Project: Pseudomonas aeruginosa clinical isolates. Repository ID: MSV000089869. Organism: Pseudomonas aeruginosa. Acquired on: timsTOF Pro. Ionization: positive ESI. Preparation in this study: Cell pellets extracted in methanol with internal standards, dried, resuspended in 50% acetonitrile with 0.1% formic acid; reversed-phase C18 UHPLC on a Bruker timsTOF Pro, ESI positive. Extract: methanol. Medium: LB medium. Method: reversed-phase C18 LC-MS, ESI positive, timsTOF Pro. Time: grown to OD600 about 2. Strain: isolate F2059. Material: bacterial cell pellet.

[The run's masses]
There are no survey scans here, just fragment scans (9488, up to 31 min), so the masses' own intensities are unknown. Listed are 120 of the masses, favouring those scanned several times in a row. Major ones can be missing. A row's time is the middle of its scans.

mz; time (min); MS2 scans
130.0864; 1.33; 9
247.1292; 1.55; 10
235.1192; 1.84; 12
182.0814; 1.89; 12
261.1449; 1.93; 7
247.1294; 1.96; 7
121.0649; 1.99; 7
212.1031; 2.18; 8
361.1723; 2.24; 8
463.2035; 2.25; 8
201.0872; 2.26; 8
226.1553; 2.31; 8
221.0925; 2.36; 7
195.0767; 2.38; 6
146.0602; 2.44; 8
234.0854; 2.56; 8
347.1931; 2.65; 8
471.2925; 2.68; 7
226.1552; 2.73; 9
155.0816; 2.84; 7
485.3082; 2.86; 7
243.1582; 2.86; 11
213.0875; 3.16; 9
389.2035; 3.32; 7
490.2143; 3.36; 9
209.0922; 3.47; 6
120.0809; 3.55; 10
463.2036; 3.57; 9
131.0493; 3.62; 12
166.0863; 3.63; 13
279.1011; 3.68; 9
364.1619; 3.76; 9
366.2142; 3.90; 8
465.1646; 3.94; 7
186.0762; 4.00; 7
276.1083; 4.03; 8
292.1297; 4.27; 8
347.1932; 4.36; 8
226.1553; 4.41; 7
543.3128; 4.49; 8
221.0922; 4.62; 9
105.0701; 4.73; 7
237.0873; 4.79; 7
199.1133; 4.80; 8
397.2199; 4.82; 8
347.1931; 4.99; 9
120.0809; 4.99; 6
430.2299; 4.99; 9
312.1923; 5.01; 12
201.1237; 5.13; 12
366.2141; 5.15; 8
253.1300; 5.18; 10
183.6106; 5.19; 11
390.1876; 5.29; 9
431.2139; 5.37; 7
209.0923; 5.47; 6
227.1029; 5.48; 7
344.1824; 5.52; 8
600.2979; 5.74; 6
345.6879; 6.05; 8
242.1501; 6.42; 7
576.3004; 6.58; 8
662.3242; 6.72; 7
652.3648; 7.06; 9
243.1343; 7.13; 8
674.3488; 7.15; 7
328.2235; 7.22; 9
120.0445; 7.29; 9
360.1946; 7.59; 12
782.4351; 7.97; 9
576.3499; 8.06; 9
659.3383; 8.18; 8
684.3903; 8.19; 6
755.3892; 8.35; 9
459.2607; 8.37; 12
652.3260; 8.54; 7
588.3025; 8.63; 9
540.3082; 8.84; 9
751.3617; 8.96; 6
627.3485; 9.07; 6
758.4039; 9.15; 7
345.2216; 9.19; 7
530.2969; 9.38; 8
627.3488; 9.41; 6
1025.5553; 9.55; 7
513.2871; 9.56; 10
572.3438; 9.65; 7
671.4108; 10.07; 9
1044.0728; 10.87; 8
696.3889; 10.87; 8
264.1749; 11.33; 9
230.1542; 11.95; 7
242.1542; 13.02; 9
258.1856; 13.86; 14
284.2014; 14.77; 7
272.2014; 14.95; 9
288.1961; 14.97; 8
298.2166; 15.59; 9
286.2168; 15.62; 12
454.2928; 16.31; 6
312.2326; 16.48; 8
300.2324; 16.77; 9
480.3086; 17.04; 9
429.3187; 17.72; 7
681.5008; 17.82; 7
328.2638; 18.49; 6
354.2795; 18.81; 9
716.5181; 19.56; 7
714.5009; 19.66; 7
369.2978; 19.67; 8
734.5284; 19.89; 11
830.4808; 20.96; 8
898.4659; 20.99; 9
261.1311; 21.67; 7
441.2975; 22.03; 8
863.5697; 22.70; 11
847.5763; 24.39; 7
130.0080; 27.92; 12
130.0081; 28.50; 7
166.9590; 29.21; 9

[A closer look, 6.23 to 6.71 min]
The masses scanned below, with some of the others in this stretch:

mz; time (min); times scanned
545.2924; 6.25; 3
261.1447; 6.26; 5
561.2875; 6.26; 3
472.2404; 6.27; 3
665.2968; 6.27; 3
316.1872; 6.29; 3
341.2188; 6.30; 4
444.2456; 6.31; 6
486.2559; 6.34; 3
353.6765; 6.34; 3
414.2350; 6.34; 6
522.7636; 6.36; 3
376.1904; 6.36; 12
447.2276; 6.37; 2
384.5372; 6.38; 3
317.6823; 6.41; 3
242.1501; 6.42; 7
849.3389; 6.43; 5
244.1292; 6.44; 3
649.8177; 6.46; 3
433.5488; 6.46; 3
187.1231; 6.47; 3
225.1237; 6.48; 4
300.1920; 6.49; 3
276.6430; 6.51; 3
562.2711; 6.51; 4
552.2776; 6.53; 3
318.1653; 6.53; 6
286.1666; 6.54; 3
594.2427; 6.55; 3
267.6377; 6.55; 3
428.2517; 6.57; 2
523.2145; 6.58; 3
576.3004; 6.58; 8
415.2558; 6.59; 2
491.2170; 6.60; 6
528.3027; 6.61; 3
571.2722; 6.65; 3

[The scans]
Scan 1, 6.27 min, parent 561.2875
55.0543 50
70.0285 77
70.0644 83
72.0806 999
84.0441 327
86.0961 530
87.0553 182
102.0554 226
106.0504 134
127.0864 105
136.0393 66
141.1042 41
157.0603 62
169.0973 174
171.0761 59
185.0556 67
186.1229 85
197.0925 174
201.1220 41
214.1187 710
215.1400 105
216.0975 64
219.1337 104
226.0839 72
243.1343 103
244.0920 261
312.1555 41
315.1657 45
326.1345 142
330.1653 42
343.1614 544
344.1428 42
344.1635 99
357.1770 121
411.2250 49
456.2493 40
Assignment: C23H41N6O10+; most likely C23H40N6O10 as [M+H]+. No structure assigned. Confidence 0.99. Class: Carboxylic acids and derivatives.
Annotated peaks:
- 411.2250 C19H31N4O6+
- 326.1345 C14H20N3O6+
- 312.1555 C14H22N3O5+
- 243.1343 C11H19N2O4+
- 219.1337 C9H19N2O4+
- 216.0975 C8H14N3O4+
- 215.1400 C10H19N2O3+
- 214.1187 C9H16N3O3+
- 197.0925 C9H13N2O3+
- 185.0556 C7H9N2O4+
- 171.0761 C7H11N2O3+
- 169.0973 C8H13N2O2+
- 157.0603 C6H9N2O3+
- 136.0393 C7H6NO2+
- 127.0864 C6H11N2O+
- 106.0504 C3H8NO3+
- 102.0554 C4H8NO2+
- 87.0553 C3H7N2O+
- 86.0961 C5H12N+
- 84.0441 C4H6NO+
- 72.0806 C4H10N+
- 70.0644 C4H8N+
- 70.0285 C3H4NO+
- 55.0543 C4H7+

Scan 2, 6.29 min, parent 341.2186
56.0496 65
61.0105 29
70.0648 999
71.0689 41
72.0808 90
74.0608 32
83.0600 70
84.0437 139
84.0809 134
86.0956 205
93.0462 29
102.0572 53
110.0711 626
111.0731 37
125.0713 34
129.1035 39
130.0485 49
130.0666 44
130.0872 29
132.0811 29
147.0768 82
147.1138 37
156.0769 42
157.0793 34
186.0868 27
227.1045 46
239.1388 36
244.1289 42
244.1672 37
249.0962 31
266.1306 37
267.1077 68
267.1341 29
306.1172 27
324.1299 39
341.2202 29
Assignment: C16H29N4O4+; most likely C16H28N4O4 as [M+H]+. No structure assigned. Confidence 0.96.
Annotated peaks:
- 341.2202 precursor
- 244.1289 C10H18N3O4+
- 156.0769 C6H10N3O2+
- 147.0768 C5H11N2O3+
- 110.0711 C5H8N3+
- 86.0956 C5H12N+
- 84.0809 C5H10N+
- 84.0437 C4H6NO+
- 83.0600 C4H7N2+
- 72.0808 C4H10N+
- 70.0648 C4H8N+
- 56.0496 C3H6N+

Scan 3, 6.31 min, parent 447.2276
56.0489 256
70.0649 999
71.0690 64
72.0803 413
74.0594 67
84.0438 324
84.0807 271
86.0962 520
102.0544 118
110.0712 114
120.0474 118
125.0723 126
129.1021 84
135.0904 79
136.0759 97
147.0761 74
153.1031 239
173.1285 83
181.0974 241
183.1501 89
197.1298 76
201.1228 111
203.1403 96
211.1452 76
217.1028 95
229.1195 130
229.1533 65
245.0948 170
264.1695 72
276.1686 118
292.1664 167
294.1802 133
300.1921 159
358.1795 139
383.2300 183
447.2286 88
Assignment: C19H35N4O6S+; most likely C19H34N4O6S as [M+H]+. No structure assigned. Confidence 0.98. Class: Polypeptides.
Annotated peaks:
- 447.2286 precursor
- 383.2300 C18H31N4O5+
- 358.1795 C16H28N3O4S+
- 300.1921 C14H26N3O4+
- 294.1802 C15H24N3O3+
- 292.1664 C15H22N3O3+
- 229.1195 C10H17N2O4+
- 211.1452 C11H19N2O2+
- 201.1228 C9H17N2O3+
- 183.1501 C10H19N2O+
- 181.0974 C9H13N2O2+
- 173.1285 C8H17N2O2+
- 153.1031 C8H13N2O+
- 147.0761 C5H11N2O3+
- 136.0759 C8H10NO+
- 129.1021 C6H13N2O+
- 120.0474 C4H10NOS+
- 110.0712 C5H8N3+
- 102.0544 C4H8NO2+
- 86.0962 C5H12N+
- 84.0807 C5H10N+
- 84.0438 C4H6NO+
- 74.0594 C3H8NO+
- 72.0803 C4H10N+
- 70.0649 C4H8N+
- 56.0489 C3H6N+

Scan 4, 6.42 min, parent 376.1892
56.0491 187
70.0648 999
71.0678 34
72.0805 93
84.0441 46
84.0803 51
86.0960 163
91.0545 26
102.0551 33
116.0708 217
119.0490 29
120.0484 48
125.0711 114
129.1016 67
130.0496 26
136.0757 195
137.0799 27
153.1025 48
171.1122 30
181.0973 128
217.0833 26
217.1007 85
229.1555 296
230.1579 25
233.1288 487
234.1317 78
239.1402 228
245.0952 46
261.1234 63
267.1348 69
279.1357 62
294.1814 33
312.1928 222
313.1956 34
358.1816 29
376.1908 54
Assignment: C16H30N3O5S+; most likely C16H29N3O5S as [M+H]+. No structure assigned. Confidence 0.71.
Annotated peaks:
- 376.1908 precursor
- 312.1928 C15H26N3O4+
- 267.1348 C13H19N2O4+
- 261.1234 C14H17N2O3+
- 245.0952 C10H17N2O3S+
- 239.1402 C12H19N2O3+
- 233.1288 C13H17N2O2+
- 229.1555 C11H21N2O3+
- 217.1007 C9H17N2O2S+
- 181.0973 C9H13N2O2+
- 153.1025 C8H13N2O+
- 136.0757 C8H10NO+
- 129.1016 C6H13N2O+
- 125.0711 C6H9N2O+
- 120.0484 C4H10NOS+
- 116.0708 C5H10NO2+
- 86.0960 C5H12N+
- 84.0803 C5H10N+
- 84.0441 C4H6NO+
- 72.0805 C4H10N+
- 70.0648 C4H8N+
- 56.0491 C3H6N+

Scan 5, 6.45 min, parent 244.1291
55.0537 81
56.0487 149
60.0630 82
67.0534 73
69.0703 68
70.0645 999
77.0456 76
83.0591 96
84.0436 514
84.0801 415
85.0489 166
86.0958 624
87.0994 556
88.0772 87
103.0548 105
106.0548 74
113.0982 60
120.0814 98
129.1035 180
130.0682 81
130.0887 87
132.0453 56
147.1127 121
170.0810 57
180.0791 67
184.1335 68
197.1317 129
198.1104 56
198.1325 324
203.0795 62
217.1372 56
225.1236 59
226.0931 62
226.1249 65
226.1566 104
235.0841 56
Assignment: [M+H]+ of C10H17N3O4; a weak lead is Pro-Gln, NC(=O)CCC(NC(=O)C1CCCN1)C(=O)O or something close to it. Confidence 0.68. Class: Carboxylic acids and derivatives. This scan alone may not settle the call.
Annotated peaks:
- 170.0810 C8H12NO3+
- 147.1127 C6H15N2O2+
- 132.0453 C8H6NO+
- 120.0814 C8H10N+
- 103.0548 C8H7+
- 86.0958 C5H12N+
- 84.0801 C5H10N+
- 84.0436 C4H6NO+
- 70.0645 C4H8N+
- 69.0703 C5H9+
- 67.0534 C5H7+
- 56.0487 C3H6N+
- 55.0537 C4H7+

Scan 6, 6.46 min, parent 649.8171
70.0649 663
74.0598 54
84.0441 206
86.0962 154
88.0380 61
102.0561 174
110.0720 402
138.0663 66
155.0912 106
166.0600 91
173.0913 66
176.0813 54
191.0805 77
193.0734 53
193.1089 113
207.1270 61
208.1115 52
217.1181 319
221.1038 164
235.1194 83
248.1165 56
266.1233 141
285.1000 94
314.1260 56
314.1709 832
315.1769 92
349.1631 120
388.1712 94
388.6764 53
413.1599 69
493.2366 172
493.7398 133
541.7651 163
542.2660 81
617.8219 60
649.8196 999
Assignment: Fragments with one fitting formula: 138.0663 C6H8N3O+, 86.0962 C5H12N+, 84.0441 C4H6NO+, 74.0598 C3H8NO+, 70.0649 C4H8N+.

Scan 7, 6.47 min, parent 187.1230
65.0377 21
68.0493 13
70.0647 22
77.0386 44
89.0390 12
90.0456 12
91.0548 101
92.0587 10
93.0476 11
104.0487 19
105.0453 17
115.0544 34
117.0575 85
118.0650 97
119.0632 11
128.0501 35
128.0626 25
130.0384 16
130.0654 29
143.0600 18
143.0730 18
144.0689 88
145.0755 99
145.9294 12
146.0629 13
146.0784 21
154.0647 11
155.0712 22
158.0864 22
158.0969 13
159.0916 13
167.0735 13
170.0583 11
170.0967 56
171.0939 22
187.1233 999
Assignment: C12H15N2+; most likely C12H14N2 as [M+H]+. No structure assigned. Confidence 0.82.
Annotated peaks:
- 187.1233 precursor
- 170.0967 C12H12N+
- 159.0916 C10H11N2+
- 158.0969 C11H12N+
- 145.0755 C9H9N2+
- 144.0689 C9H8N2+•
- 143.0730 C10H9N+•
- 143.0600 C9H7N2+
- 130.0654 C9H8N+
- 128.0626 C10H8+•
- 128.0501 C9H6N+
- 118.0650 C8H8N+
- 117.0575 C8H7N+•
- 115.0544 C9H7+
- 105.0453 C6H5N2+
- 104.0487 C7H6N+
- 91.0548 C7H7+
- 90.0456 C7H6+•
- 89.0390 C7H5+
- 77.0386 C6H5+
- 70.0647 C4H8N+
- 68.0493 C4H6N+

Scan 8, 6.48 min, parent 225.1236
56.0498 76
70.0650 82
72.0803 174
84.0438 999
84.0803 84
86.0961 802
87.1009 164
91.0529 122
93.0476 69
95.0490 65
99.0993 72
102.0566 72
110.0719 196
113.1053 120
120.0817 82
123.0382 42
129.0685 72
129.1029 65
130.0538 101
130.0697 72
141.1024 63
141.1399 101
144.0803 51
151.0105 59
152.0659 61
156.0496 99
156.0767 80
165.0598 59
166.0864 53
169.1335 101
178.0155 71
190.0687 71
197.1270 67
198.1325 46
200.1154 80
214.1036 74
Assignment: Tentative composition C11H17N2O3+. Confidence 0.88.
Annotated peaks:
- 169.1335 C9H17N2O+
- 166.0864 C9H12NO2+
- 144.0803 C10H10N+
- 141.1024 C7H13N2O+
- 129.1029 C6H13N2O+
- 120.0817 C8H10N+
- 95.0490 C6H7O+
- 86.0961 C5H12N+
- 84.0803 C5H10N+
- 84.0438 C4H6NO+
- 72.0803 C4H10N+
- 70.0650 C4H8N+
- 56.0498 C3H6N+

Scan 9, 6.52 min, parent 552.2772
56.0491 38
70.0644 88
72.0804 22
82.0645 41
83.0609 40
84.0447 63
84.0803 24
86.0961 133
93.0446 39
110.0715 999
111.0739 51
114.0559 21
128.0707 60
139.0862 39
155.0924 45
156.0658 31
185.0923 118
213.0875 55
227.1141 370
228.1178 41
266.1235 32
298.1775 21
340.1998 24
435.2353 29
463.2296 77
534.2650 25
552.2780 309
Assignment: Tentative composition C24H38N7O8+. Confidence 0.81. Class: Polypeptides. This scan alone may not settle the call.
Annotated peaks:
- 552.2780 precursor
- 463.2296 C21H31N6O6+
- 227.1141 C9H15N4O3+
- 213.0875 C9H13N2O4+
- 185.0923 C8H13N2O3+
- 155.0924 C6H11N4O+
- 128.0707 C6H10NO2+
- 110.0715 C5H8N3+
- 86.0961 C5H12N+
- 84.0447 C4H6NO+
- 83.0609 C4H7N2+
- 82.0645 C5H8N+
- 70.0644 C4H8N+

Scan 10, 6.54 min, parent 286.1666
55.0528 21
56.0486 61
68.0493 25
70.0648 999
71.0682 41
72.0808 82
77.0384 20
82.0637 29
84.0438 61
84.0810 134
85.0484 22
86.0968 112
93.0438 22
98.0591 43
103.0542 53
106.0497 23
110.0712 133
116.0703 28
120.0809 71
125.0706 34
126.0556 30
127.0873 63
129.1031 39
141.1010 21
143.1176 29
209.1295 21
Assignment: Tentative formulas, best first: C15H20N5O+ 0.61. The first would be C15H19N5O as [M+H]+. Under C15H20N5O+: assigned product ions: 127.0873 C6H11N2O+, 120.0809 C8H10N+, 110.0712 C5H8N3+, 103.0542 C8H7+, 86.0968 C5H12N+, 84.0810 C5H10N+, 84.0438 C4H6NO+, 72.0808 C4H10N+, 70.0648 C4H8N+, 56.0486 C3H6N+.

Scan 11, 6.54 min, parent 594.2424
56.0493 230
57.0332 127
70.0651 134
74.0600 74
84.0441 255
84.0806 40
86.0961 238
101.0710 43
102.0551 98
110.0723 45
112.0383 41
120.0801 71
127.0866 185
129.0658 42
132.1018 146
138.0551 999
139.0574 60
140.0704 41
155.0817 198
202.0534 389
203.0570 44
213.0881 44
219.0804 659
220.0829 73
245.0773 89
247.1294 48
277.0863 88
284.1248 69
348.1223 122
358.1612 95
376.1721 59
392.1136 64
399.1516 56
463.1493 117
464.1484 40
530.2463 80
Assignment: C23H40N5O11S+; most likely C23H39N5O11S as [M+H]+. No structure assigned. This scan alone may not settle the call. Confidence 0.89.
Annotated peaks:
- 530.2463 C22H36N5O10+
- 463.1493 C17H27N4O9S+
- 399.1516 C16H23N4O8+
- 392.1136 C14H22N3O8S+
- 376.1721 C15H26N3O8+
- 358.1612 C15H24N3O7+
- 348.1223 C13H22N3O6S+
- 284.1248 C12H18N3O5+
- 247.1294 C10H19N2O5+
- 245.0773 C9H13N2O6+
- 213.0881 C9H13N2O4+
- 202.0534 C8H12NO3S+
- 155.0817 C7H11N2O2+
- 140.0704 C7H10NO2+
- 138.0551 C7H8NO2+
- 132.1018 C6H14NO2+
- 129.0658 C5H9N2O2+
- 127.0866 C6H11N2O+
- 120.0801 C8H10N+
- 110.0723 C5H8N3+
- 102.0551 C4H8NO2+
- 101.0710 C4H9N2O+
- 86.0961 C5H12N+
- 84.0806 C5H10N+
- 84.0441 C4H6NO+
- 74.0600 C3H8NO+
- 70.0651 C4H8N+
- 57.0332 C3H5O+
- 56.0493 C3H6N+

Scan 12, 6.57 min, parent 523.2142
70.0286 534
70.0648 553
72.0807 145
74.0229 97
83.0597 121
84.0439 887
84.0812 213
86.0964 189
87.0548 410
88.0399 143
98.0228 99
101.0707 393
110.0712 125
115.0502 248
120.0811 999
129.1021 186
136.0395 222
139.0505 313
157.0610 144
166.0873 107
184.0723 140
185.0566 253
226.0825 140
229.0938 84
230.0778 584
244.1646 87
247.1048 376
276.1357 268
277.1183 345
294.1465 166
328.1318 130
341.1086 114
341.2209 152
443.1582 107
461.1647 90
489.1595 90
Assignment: C22H31N6O9+; most likely C22H30N6O9 as [M+H]+. No structure assigned. Confidence 0.98. Class: Polypeptides.
Ranked candidates for C22H30N6O9 [M+H]+:
- NC(=O)CCC(NC(=O)C(CC(=O)O)NC(=O)C(N)CC(N)=O)C(=O)NC(Cc1ccccc1)C(=O)O (in silico), p=0.08
- NC(=O)CCC(NC(=O)C(CC(N)=O)NC(=O)C(N)CC(=O)O)C(=O)NC(Cc1ccccc1)C(=O)O (in silico), p=0.05
- something else, p=0.87
Annotated peaks:
- 443.1582 C21H23N4O7+
- 341.1086 C13H17N4O7+
- 277.1183 C14H17N2O4+
- 247.1048 C8H15N4O5+
- 230.0778 C8H12N3O5+
- 229.0938 C8H13N4O4+
- 226.0825 C9H12N3O4+
- 166.0873 C9H12NO2+
- 157.0610 C6H9N2O3+
- 139.0505 C6H7N2O2+
- 136.0395 C7H6NO2+
- 129.1021 C6H13N2O+
- 120.0811 C8H10N+
- 115.0502 C4H7N2O2+
- 110.0712 C5H8N3+
- 101.0707 C4H9N2O+
- 88.0399 C3H6NO2+
- 87.0548 C3H7N2O+
- 86.0964 C5H12N+
- 84.0812 C5H10N+
- 84.0439 C4H6NO+
- 83.0597 C4H7N2+
- 74.0229 C2H4NO2+
- 72.0807 C4H10N+
- 70.0648 C4H8N+
- 70.0286 C3H4NO+

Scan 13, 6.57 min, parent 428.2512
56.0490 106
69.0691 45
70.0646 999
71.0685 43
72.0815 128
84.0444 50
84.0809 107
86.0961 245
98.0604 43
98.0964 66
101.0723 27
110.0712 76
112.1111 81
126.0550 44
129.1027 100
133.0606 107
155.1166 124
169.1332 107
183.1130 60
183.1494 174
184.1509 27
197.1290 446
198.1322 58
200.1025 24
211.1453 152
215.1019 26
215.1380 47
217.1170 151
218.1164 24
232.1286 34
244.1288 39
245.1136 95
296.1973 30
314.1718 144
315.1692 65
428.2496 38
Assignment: Fragments with one fitting formula: 129.1027 C6H13N2O+, 110.0712 C5H8N3+, 98.0964 C6H12N+, 86.0961 C5H12N+, 84.0809 C5H10N+, 72.0815 C4H10N+, 70.0646 C4H8N+, 56.0490 C3H6N+.

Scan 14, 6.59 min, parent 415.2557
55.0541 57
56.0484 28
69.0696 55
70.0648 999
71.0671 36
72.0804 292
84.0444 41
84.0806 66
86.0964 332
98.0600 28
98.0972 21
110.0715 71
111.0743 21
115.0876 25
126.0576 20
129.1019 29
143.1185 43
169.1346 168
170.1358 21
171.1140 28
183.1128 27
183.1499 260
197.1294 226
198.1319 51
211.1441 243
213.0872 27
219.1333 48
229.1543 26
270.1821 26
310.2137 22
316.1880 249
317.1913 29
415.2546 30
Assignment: C19H35N4O6+; most likely C19H34N4O6 as [M+H]+. No structure assigned. Confidence 0.98. Class: Polypeptides.
Ranked candidates for C19H34N4O6 [M+H]+:
- CC(C)CC(NC(=O)C1CCCN1C(=O)C(N)C(C)C)C(=O)NC(CO)C(=O)O (in silico), p=0.08
- CCC(C)C(NC(=O)C1CCCN1C(=O)C(N)C(C)C)C(=O)NC(CO)C(=O)O (in silico), p=0.06
- something else, p=0.86
Annotated peaks:
- 415.2546 precursor
- 316.1880 C14H26N3O5+
- 219.1333 C9H19N2O4+
- 211.1441 C11H19N2O2+
- 197.1294 C10H17N2O2+
- 183.1499 C10H19N2O+
- 169.1346 C9H17N2O+
- 143.1185 C7H15N2O+
- 110.0715 C5H8N3+
- 86.0964 C5H12N+
- 84.0806 C5H10N+
- 84.0444 C4H6NO+
- 72.0804 C4H10N+
- 70.0648 C4H8N+
- 69.0696 C5H9+
- 55.0541 C4H7+

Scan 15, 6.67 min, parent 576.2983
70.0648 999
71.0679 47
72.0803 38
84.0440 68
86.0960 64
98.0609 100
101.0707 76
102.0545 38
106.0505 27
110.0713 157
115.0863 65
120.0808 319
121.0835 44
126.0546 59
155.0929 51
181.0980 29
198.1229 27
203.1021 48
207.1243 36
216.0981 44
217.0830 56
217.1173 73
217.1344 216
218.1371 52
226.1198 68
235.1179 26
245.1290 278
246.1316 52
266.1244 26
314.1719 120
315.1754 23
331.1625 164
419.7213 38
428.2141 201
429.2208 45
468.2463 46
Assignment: Fragments with one fitting formula: 155.0929 C6H11N4O+, 120.0808 C8H10N+, 115.0863 C5H11N2O+, 110.0713 C5H8N3+, 101.0707 C4H9N2O+, 98.0609 C5H8NO+, 86.0960 C5H12N+, 84.0440 C4H6NO+, 70.0648 C4H8N+.

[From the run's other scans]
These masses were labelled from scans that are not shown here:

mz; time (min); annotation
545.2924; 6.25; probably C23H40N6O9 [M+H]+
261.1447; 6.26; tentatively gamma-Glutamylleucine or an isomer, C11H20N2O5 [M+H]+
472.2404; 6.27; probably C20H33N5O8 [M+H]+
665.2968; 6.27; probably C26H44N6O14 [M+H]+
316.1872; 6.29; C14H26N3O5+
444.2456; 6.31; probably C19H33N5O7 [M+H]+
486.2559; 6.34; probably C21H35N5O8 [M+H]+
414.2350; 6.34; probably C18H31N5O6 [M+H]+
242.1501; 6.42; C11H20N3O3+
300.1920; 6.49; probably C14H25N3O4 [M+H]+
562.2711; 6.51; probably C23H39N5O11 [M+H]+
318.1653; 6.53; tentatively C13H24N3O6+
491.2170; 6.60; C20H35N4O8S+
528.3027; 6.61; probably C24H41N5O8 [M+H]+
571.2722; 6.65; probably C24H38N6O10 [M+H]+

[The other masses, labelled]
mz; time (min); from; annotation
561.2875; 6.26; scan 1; probably C23H40N6O10 [M+H]+
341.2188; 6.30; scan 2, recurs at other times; probably C16H28N4O4 [M+H]+ (perhaps background, or a peak's tail)
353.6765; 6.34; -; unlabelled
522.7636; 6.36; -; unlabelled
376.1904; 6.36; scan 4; probably C16H29N3O5S [M+H]+
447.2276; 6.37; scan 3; probably C19H34N4O6S [M+H]+
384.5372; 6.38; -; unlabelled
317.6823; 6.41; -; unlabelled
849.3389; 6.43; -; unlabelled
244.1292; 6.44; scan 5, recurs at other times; tentatively Pro-Gln or an isomer, C10H17N3O4 [M+H]+ (perhaps background, or a peak's tail)
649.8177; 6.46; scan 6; unlabelled
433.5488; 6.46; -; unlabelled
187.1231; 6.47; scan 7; probably C12H14N2 [M+H]+
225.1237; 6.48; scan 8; tentatively C11H17N2O3+
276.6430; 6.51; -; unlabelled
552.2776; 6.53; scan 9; tentatively C24H38N7O8+
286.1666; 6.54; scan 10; unlabelled
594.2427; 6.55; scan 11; probably C23H39N5O11S [M+H]+
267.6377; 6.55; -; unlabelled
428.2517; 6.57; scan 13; unlabelled
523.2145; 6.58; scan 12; probably C22H30N6O9 [M+H]+
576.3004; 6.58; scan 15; unlabelled
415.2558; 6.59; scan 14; probably C19H34N4O6 [M+H]+